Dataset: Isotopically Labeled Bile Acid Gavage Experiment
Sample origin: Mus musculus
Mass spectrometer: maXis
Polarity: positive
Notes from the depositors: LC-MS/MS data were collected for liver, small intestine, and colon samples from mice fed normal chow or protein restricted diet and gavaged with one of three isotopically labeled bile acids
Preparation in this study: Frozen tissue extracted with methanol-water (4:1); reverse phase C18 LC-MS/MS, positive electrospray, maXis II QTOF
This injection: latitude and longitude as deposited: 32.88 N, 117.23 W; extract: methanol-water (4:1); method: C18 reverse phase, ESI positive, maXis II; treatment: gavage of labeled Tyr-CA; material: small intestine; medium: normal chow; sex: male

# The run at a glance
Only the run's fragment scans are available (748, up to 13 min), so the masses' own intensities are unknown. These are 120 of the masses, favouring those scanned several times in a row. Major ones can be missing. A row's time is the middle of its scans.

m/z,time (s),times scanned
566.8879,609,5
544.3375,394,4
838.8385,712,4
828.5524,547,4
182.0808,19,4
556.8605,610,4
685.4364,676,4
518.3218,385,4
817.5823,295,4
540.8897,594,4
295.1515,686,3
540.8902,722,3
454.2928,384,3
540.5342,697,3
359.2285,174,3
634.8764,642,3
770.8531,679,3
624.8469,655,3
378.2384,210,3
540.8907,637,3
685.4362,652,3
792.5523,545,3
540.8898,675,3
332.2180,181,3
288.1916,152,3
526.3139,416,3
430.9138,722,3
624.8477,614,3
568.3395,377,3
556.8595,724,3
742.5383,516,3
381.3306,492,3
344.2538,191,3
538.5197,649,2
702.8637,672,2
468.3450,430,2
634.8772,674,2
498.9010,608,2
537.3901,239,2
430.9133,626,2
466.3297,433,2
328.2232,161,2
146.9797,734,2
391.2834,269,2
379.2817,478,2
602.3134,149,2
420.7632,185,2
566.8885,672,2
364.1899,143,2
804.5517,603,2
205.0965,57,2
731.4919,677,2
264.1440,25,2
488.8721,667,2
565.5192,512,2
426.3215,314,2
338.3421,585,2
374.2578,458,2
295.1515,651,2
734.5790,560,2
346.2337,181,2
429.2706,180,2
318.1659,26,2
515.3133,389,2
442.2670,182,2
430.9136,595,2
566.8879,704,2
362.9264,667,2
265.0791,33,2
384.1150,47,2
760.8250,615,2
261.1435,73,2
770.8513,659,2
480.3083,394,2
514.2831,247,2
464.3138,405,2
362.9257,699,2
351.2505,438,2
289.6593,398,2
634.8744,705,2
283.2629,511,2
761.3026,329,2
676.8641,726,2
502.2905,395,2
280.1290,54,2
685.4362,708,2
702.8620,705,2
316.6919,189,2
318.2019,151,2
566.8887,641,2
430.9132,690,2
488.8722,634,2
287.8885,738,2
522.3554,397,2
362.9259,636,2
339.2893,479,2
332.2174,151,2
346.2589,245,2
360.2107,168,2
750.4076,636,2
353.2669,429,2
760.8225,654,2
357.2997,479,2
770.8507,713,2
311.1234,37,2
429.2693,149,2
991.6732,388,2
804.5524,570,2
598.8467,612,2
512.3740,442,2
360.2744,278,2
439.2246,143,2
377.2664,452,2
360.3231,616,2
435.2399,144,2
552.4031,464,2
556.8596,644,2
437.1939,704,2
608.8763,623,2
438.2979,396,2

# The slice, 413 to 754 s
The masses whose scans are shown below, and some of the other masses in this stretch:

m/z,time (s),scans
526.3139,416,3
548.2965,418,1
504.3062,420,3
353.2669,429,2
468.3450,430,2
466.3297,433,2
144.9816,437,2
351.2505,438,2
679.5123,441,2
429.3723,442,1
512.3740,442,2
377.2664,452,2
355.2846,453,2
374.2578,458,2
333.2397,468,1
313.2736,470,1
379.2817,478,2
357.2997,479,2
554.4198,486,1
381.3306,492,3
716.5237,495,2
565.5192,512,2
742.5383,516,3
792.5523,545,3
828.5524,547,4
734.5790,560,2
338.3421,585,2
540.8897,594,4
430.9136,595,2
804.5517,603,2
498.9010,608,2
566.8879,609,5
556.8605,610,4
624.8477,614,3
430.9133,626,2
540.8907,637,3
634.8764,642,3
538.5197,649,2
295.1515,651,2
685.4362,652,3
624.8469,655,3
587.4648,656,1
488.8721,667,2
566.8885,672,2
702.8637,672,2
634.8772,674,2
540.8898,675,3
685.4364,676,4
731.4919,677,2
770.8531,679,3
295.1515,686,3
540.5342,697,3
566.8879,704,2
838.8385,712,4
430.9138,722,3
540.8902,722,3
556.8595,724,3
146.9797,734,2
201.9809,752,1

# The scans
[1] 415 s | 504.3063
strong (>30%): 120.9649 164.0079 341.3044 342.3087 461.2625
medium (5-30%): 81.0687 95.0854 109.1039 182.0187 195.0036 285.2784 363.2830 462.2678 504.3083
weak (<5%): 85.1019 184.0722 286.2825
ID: Likely the lipid LPE 18:0 (C23H48NO7P, [M+Na]+).
Fragment ions: 81.0687: C6H9+; 85.1019: C6H13+; 95.0854: C7H11+; 164.0079: C2H8NNaO4P+; 182.0187: C2H10NNaO5P+; 285.2784: C18H37O2+; 341.3044: C21H41O3+ (loss of C2H7NNaO4P); 461.2625: C21H43NaO7P+ (loss of C2H5N); 504.3083: C23H48NNaO7P+ precursor

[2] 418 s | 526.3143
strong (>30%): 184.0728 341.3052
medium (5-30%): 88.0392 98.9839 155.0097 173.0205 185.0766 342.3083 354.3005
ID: Tentatively the lipid LPS 18:0 (C24H48NO9P, [M+H]+).
Fragment ions: 88.0392: C3H6NO2+; 98.9839: H4O4P+; 155.0097: C3H8O5P+; 173.0205: C3H10O6P+; 184.0728: C5H15NO4P+; 341.3052: C21H41O3+ (loss of C3H8NO6P); 354.3005: C21H40NO3+ (loss of C3H9O6P)

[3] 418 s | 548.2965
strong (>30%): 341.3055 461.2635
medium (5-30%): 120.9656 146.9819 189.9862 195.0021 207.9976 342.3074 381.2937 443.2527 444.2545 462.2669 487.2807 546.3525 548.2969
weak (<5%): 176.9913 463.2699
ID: Appears at about the same time as scan 2, and together they fit one molecule, C24H48NO9P, as [M+H]+ there and [M+Na]+ here. Tentatively the lipid LPS 18:0 (C24H48NO9P, [M+Na]+).
Fragment ions: 146.9819: C2H5NaO4P+; 176.9913: C3H7NaO5P+; 189.9862: C3H6NNaO5P+; 195.0021: C3H9NaO6P+; 207.9976: C3H8NNaO6P+; 341.3055: C21H41O3+; 548.2969: C24H48NNaO9P+ precursor

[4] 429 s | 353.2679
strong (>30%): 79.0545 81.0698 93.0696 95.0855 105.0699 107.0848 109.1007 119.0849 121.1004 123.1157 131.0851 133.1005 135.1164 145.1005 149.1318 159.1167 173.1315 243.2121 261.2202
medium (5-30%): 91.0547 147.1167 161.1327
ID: Tentatively the lipid MG 18:3 (C21H36O4, [M+H]+).
Fragment ions: 79.0545: C6H7+; 81.0698: C6H9+; 91.0547: C7H7+; 93.0696: C7H9+; 95.0855: C7H11+; 105.0699: C8H9+; 107.0848: C8H11+; 109.1007: C8H13+; 119.0849: C9H11+; 121.1004: C9H13+; 123.1157: C9H15+; 131.0851: C10H11+; 133.1005: C10H13+; 135.1164: C10H15+; 145.1005: C11H13+; 147.1167: C11H15+; 149.1318: C11H17+; 159.1167: C12H15+; 161.1327: C12H17+ (loss of C9H20O4); 173.1315: C13H17+; 261.2202: C18H29O+ (loss of C3H8O3)

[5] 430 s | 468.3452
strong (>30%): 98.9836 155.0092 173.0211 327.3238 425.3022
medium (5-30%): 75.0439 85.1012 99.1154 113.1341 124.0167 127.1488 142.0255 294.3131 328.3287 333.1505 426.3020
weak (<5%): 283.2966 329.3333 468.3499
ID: Tentatively the lipid LPE O-18:0 (C23H50NO6P, [M+H]+).
Fragment ions: 75.0439: C3H7O2+; 85.1012: C6H13+; 98.9836: H4O4P+; 127.1488: C9H19+; 142.0255: C2H9NO4P+; 155.0092: C3H8O5P+; 173.0211: C3H10O6P+; 327.3238: C21H43O2+ (loss of C2H8NO4P); 425.3022: C21H46O6P+ (loss of C2H5N)

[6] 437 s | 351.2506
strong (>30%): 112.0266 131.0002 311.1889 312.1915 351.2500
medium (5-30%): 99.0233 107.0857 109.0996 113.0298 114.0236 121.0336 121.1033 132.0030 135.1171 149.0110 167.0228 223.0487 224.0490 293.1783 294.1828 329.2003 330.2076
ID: Composition C19H36NaO4+; not identified further. Another ion of the same compound would help confirm this. Much of the strong signal is not assigned to this ion.

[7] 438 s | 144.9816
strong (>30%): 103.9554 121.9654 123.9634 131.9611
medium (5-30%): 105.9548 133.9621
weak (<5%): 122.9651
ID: Likely inorganic or metal-containing ion.

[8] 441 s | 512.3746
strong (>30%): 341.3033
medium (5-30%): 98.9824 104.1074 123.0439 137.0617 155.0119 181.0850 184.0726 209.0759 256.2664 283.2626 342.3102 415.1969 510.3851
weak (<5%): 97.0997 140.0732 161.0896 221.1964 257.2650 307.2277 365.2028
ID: Low-mass fragments fit 123.0439 C7H7O2+, 104.1074 C5H14NO+.

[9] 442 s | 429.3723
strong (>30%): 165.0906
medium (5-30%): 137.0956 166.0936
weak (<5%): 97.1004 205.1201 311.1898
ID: Formula candidates: C29H49O2+ 0.57. Assuming C29H49O2+: peaks explained: 165.0906 C10H13O2+, 137.0956 C9H13O+, 97.1004 C7H13+.

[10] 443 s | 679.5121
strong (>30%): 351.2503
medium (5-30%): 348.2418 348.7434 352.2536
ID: Tentatively the lipid MG 16:1 (C19H36O4, [2M+Na]+). Another ion of the same compound would help confirm this.
Fragment ions: 351.2503: C19H36NaO4+

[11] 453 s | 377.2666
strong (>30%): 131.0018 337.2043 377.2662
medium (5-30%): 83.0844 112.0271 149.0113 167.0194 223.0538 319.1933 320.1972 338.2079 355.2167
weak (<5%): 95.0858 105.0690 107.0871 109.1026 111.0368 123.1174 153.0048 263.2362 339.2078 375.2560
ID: Composition C21H38NaO4+; not identified further. Another ion of the same compound would help confirm this. Much of the strong signal is not assigned to this ion.

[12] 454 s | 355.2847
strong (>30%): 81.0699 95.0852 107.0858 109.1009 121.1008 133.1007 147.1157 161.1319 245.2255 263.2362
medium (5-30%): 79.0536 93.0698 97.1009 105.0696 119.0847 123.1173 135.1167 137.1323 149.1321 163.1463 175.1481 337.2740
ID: C21H39O4+; most likely C21H38O4 as [M+H]+. No structure assigned.
Fragment ions: 79.0536: C6H7+; 81.0699: C6H9+; 93.0698: C7H9+; 95.0852: C7H11+; 97.1009: C7H13+; 105.0696: C8H9+; 107.0858: C8H11+; 109.1009: C8H13+; 119.0847: C9H11+; 121.1008: C9H13+; 123.1173: C9H15+; 133.1007: C10H13+; 135.1167: C10H15+; 137.1323: C10H17+; 147.1157: C11H15+; 149.1321: C11H17+; 161.1319: C12H17+; 175.1481: C13H19+; 245.2255: C18H29+; 263.2362: C18H31O+ (loss of C3H8O3); 337.2740: C21H37O3+ (loss of H2O)

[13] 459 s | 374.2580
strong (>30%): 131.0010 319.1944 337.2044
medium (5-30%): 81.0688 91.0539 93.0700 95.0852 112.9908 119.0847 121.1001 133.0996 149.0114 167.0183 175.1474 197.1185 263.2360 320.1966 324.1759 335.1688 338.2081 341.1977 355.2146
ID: Low-mass fragments fit 119.0847 C9H11+, 95.0852 C7H11+, 93.0700 C7H9+, 91.0539 C7H7+.

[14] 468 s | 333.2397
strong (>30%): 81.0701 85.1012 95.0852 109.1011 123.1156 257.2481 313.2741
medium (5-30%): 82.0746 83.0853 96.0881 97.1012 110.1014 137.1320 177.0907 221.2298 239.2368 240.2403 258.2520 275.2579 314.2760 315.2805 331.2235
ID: Low-mass fragments fit 137.1320 C10H17+, 109.1011 C8H13+, 97.1012 C7H13+, 95.0852 C7H11+, 85.1012 C6H13+, 83.0853 C6H11+, 81.0701 C6H9+.

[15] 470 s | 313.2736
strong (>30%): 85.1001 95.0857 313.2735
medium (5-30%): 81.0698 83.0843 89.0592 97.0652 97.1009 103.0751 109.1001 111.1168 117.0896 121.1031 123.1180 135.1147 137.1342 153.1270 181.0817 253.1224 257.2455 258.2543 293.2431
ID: Likely the lipid MG 16:0 (C19H38O4, [M+H-H2O]+). A better scan would help confirm this.
Fragment ions: 81.0698: C6H9+; 83.0843: C6H11+; 85.1001: C6H13+; 95.0857: C7H11+; 97.0652: C6H9O+; 97.1009: C7H13+; 103.0751: C5H11O2+; 109.1001: C8H13+; 111.1168: C8H15+; 153.1270: C10H17O+ (loss of C9H20O2); 313.2735: C19H37O3+ precursor

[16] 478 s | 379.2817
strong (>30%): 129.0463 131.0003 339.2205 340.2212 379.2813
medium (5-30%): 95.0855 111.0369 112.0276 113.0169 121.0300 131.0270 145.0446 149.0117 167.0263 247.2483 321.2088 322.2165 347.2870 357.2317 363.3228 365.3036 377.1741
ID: Composition C21H40NaO4+; not identified further. Another ion of the same compound would help confirm this. Much of the strong signal is not assigned to this ion.

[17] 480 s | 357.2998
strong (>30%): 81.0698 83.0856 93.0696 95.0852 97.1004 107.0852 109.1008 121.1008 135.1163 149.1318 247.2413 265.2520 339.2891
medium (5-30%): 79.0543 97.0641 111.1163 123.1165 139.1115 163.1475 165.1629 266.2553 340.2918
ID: MG 18:1, C21H40O4, [M+H]+ (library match).
Fragment ions: 81.0698: C6H9+; 83.0856: C6H11+; 93.0696: C7H9+; 95.0852: C7H11+; 97.0641: C6H9O+; 97.1004: C7H13+; 107.0852: C8H11+; 109.1008: C8H13+; 111.1163: C8H15+; 121.1008: C9H13+; 123.1165: C9H15+; 135.1163: C10H15+; 139.1115: C9H15O+; 149.1318: C11H17+; 163.1475: C12H19+; 165.1629: C12H21+ (loss of C9H20O4); 247.2413: C18H31+; 265.2520: C18H33O+ (loss of C3H8O3); 339.2891: C21H39O3+ (loss of H2O)

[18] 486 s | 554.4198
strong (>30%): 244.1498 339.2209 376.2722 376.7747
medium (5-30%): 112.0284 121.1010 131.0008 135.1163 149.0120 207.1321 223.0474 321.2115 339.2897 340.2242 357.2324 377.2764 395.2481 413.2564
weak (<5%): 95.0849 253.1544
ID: Low-mass fragments fit 135.1163 C10H15+, 121.1010 C9H13+.

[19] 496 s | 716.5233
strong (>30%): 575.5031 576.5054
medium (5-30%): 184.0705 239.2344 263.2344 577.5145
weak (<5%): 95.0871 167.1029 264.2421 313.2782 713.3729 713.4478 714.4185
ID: Composition C39H75NO8P+; not identified further. A better scan would help confirm this.
Fragment ions: 575.5031: C37H67O4+ (loss of C2H8NO4P)

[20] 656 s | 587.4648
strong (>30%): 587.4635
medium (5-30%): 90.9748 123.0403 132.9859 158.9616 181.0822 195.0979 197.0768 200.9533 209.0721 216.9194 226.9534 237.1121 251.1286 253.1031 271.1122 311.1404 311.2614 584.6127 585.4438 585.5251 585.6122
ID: Ion formula probably C35H64NaO5+. The call may need more than this one scan.

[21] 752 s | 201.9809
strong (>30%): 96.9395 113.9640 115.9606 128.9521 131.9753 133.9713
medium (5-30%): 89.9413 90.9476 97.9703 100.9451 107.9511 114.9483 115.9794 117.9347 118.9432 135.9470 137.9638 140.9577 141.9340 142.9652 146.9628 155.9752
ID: Likely inorganic or metal-containing ion.

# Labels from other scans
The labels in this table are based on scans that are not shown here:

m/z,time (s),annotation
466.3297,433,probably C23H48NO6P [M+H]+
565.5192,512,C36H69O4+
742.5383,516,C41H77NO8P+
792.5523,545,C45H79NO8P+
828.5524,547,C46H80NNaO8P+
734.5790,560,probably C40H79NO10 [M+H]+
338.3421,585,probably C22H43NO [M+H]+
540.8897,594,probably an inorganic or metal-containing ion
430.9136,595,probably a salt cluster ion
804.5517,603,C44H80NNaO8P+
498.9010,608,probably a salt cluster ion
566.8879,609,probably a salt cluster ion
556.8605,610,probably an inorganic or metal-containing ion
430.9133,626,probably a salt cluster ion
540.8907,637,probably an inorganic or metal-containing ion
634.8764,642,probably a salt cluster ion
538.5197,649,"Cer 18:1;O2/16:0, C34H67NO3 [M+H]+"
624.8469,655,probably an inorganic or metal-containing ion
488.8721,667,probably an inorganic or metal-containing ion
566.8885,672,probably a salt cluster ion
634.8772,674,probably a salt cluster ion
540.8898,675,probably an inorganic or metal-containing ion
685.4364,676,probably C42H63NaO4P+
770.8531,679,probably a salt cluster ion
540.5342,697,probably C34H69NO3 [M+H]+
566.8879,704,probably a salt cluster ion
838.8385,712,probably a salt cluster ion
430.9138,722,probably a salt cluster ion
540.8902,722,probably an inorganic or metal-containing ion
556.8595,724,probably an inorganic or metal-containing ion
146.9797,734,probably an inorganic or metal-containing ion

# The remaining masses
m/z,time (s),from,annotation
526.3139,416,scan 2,"tentatively LPS 18:0, C24H48NO9P [M+H]+"
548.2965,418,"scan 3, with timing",probably [M+Na]+ of the molecule that gives 526.3139 (tentatively LPS 18:0)
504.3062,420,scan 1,"likely LPE 18:0, C23H48NO7P [M+Na]+"
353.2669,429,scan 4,"tentatively MG 18:3, C21H36O4 [M+H]+"
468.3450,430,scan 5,"tentatively LPE O-18:0, C23H50NO6P [M+H]+"
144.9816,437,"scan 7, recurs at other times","probably an inorganic or metal-containing ion (perhaps background, or a peak's tail)"
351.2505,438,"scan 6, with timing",probably [M+Na]+ of the molecule that gives 679.5123 (tentatively MG 16:1)
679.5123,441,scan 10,"tentatively MG 16:1, C19H36O4 [2M+Na]+"
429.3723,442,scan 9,not assigned
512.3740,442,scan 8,not assigned
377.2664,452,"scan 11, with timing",probably [M+Na]+ of the molecule that gives 355.2846 (C21H38O4)
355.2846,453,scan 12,probably C21H38O4 [M+H]+
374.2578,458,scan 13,not assigned
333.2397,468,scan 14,not assigned
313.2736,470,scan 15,"likely MG 16:0, C19H38O4 [M+H-H2O]+"
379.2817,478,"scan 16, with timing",probably [M+Na]+ of the molecule that gives 357.2997 (putatively MG 18:1)
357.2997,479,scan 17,"putatively MG 18:1, C21H40O4 [M+H]+"
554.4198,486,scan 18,not assigned
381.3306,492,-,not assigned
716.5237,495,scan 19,probably C39H75NO8P+
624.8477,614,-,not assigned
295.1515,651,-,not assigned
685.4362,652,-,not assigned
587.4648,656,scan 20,tentatively C35H64NaO5+
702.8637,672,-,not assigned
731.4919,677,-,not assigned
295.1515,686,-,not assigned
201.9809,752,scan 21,probably an inorganic or metal-containing ion

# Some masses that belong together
- At 416 s, 2 masses probably come from one molecule, tentatively LPS 18:0 (C24H48NO9P): 526.3139 [M+H]+ and 548.2965 [M+Na]+.
- At 441 s, 2 masses probably come from one molecule, tentatively MG 16:1 (C19H36O4): 679.5123 [2M+Na]+ and 351.2505 [M+Na]+.
- At 453 s, 2 masses probably come from one molecule, C21H38O4: 355.2846 [M+H]+ and 377.2664 [M+Na]+.
- At 479 s, 2 masses probably come from one molecule, putatively MG 18:1 (C21H40O4): 357.2997 [M+H]+ and 379.2817 [M+Na]+.